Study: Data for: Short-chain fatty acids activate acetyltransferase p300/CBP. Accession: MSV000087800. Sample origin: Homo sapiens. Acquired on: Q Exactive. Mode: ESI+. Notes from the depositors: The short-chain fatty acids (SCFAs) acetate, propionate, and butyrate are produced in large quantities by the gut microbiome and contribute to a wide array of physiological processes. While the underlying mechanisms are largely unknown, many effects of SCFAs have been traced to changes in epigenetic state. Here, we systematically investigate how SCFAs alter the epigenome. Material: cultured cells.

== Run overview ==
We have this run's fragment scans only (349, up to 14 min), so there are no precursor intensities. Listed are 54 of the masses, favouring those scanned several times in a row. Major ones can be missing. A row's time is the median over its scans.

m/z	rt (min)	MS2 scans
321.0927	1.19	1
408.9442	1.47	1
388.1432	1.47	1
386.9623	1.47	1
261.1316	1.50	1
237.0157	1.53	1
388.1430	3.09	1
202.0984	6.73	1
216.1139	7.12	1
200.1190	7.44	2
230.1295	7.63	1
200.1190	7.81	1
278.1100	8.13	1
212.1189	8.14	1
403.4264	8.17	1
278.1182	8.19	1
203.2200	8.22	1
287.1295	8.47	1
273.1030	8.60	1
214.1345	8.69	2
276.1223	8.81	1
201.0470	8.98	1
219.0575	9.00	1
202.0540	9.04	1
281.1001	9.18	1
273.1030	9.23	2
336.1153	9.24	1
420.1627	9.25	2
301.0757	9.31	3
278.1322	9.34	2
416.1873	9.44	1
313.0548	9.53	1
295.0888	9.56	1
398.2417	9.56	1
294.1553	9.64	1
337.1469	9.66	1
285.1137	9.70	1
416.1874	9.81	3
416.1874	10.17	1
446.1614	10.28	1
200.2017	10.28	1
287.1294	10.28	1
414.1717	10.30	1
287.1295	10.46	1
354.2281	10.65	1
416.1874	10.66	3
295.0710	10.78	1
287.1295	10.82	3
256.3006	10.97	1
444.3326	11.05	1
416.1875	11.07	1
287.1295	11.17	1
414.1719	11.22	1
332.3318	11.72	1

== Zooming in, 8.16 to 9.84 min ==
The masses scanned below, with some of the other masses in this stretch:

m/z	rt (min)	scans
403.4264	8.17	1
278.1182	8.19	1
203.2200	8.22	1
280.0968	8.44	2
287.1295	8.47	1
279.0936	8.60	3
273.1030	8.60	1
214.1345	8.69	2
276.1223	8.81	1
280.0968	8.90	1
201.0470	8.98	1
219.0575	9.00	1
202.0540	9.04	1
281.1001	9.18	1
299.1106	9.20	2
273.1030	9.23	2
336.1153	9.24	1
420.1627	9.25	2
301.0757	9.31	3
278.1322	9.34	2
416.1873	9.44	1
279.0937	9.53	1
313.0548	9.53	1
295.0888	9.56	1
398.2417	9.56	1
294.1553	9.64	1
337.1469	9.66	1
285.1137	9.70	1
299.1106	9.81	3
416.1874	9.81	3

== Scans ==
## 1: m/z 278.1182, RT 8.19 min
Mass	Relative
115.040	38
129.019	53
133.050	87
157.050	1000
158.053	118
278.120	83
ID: No confident match or formula.

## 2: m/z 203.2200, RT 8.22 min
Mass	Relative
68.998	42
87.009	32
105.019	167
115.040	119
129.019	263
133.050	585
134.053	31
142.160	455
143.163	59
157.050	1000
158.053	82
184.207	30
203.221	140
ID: Unassigned.

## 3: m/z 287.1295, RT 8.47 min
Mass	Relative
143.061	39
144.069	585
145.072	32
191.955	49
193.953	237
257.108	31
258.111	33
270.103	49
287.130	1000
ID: Ion formula probably C18H15N4+.

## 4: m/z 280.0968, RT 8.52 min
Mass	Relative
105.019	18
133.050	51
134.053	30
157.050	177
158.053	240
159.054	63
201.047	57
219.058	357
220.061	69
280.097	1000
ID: Ion formula probably C18H16OP+. What was isolated is the M+1 isotope of that ion.

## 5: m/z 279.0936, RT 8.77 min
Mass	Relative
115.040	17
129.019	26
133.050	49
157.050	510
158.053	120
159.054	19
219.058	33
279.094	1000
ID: Ion formula probably C18H16OP+.

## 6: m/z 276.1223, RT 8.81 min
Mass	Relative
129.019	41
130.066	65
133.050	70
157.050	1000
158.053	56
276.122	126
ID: Ion formula probably C13H19NNaO4+.

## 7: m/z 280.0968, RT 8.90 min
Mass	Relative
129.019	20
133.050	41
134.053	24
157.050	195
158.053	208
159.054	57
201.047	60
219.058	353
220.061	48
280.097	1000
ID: Not annotated.

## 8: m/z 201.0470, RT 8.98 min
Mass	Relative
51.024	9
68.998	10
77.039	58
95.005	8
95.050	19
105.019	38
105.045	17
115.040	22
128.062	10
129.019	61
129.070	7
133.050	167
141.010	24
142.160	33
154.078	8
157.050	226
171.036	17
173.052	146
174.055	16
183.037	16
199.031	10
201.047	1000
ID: Ion formula probably C12H10OP+. This scan alone may not settle the call.

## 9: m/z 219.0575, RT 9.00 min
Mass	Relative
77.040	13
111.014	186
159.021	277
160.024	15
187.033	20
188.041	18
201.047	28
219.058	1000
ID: Ion formula probably C12H12O2P+.

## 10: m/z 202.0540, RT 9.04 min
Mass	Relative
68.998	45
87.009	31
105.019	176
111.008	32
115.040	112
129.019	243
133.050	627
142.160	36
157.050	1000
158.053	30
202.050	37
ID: Small ions: 115.040 C5H7O3+.

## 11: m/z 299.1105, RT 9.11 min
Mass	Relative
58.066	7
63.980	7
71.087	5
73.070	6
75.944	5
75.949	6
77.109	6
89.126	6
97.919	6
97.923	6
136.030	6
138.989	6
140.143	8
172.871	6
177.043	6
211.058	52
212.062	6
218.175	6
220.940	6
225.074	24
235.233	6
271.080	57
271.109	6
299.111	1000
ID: Assigned ions: 271.080 C10H16NaO7+, 225.074 C9H14NaO5+, 211.058 C8H12NaO5+, 71.087 C5H11+. Likely Triethyl citrate, CCOC(=O)CC(O)(CC(=O)OCC)C(=O)OCC (C12H20O7, [M+Na]+). Class: Carboxylic acids and derivatives.
Candidates for C12H20O7 [M+Na]+, with the chance of each:
  0.88 Triethyl citrate, CCOC(=O)CC(O)(CC(=O)OCC)C(=O)OCC
  0.12 none of these

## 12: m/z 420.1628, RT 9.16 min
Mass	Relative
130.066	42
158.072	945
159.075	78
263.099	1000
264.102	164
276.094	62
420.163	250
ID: Candidate ion formulas, none certain: C20H27ClN5OS+ 0.13. Small ions: 158.072 C9H8N3+.

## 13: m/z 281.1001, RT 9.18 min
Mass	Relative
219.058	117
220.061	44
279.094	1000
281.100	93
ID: Ion formula probably C12H18NaO6+. Another ion of the same compound would help confirm this. Much of the strong signal is not assigned to this ion.

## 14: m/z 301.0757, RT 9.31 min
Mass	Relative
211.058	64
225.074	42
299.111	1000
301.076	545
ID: Ion formula probably C18H15NaOP+. Another ion of the same compound would help confirm this. Much of the strong signal is not assigned to this ion.

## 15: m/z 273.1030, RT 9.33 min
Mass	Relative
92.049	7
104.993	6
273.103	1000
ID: Ion formula C18H13N2O+; adduct and structure open. This scan alone may not settle the call.

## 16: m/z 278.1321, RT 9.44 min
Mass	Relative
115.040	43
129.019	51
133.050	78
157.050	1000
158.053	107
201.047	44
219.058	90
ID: Likely Triethyl citrate, CCOC(=O)CC(O)(CC(=O)OCC)C(=O)OCC (C12H20O7, [M+H]+). Class: Carboxylic acids and derivatives. What was isolated is the M+1 isotope of that ion.

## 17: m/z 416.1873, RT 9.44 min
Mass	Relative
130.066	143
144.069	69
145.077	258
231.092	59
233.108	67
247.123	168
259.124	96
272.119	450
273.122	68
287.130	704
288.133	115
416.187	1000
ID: Small ions: 145.077 C9H9N2+, 130.066 C9H8N+.

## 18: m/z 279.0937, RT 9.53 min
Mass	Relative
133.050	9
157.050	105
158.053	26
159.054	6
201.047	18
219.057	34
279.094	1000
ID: Ion formula probably C18H16OP+.

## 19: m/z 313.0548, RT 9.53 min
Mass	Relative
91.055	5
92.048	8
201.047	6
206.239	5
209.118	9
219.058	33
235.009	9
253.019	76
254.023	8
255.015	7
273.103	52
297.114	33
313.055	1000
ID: Ion formula probably C18H15ClOP+.

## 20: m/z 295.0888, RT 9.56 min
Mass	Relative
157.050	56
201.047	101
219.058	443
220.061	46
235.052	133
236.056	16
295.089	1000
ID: Likely O=P(Oc1ccccc1)(c1ccccc1)c1ccccc1 (C18H15O2P, [M+H]+). Class: Benzene and substituted derivatives.
Candidates for C18H15O2P [M+H]+, with the chance of each:
  0.74 O=P(Oc1ccccc1)(c1ccccc1)c1ccccc1
  0.26 none of these

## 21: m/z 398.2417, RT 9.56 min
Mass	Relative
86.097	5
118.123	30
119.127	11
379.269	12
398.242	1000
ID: [M+Na]+ of C21H33N3O3; best candidate, uncertain: CC(C)(C)C(=O)Nc1cc(NC(=O)C(C)(C)C)cc(NC(=O)C(C)(C)C)c1. Another ion of the same compound would help confirm this.

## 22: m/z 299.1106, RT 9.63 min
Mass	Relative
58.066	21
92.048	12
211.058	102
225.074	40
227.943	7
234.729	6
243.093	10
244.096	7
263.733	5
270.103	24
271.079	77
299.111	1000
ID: Assigned ions: 271.079 C10H16NaO7+, 225.074 C9H14NaO5+, 211.058 C8H12NaO5+. Likely Triethyl citrate, CCOC(=O)CC(O)(CC(=O)OCC)C(=O)OCC (C12H20O7, [M+Na]+). Class: Carboxylic acids and derivatives.
Candidates for C12H20O7 [M+Na]+, with the chance of each:
  0.89 Triethyl citrate, CCOC(=O)CC(O)(CC(=O)OCC)C(=O)OCC
  0.11 none of these

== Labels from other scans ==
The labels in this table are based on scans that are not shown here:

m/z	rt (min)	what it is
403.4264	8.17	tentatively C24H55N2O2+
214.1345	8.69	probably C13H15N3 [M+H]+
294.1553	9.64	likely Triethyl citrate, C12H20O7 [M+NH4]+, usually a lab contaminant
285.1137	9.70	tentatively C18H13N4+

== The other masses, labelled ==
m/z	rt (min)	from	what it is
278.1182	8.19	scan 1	no label
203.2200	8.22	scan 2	no label
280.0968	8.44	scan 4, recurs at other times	perhaps an isotope peak of C18H16OP+ (perhaps background, or a peak's tail)
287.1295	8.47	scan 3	tentatively C18H15N4+
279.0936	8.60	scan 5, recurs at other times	tentatively C18H16OP+ (perhaps background, or a peak's tail)
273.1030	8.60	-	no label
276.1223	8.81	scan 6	tentatively C13H19NNaO4+
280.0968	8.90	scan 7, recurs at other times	no label (perhaps background, or a peak's tail)
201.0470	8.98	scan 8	tentatively C12H10OP+
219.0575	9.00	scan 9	tentatively C12H12O2P+
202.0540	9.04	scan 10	no label
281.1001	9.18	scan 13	tentatively C12H18NaO6+ (the spectrum may be mixed)
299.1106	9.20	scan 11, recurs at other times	likely Triethyl citrate, C12H20O7 [M+Na]+, usually a lab contaminant (perhaps background, or a peak's tail)
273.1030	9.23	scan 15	probably C18H13N2O+
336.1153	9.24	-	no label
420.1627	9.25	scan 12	no label
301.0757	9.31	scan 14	tentatively C18H15NaOP+ (the spectrum may be mixed)
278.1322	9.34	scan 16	perhaps an isotope peak of C12H21O7+
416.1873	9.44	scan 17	no label
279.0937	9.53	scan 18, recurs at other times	tentatively C18H16OP+ (perhaps background, or a peak's tail)
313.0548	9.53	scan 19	tentatively C18H15ClOP+
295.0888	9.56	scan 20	likely O=P(Oc1ccccc1)(c1ccccc1)c1ccccc1, C18H15O2P [M+H]+, usually a lab contaminant
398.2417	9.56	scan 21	tentatively CC(C)(C)C(=O)Nc1cc(NC(=O)C(C)(C)C)cc(NC(=O)C(C)(C)C)c1, C21H33N3O3 [M+Na]+, usually a lab contaminant
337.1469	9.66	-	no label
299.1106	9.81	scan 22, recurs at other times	likely Triethyl citrate, C12H20O7 [M+Na]+, usually a lab contaminant (perhaps background, or a peak's tail)
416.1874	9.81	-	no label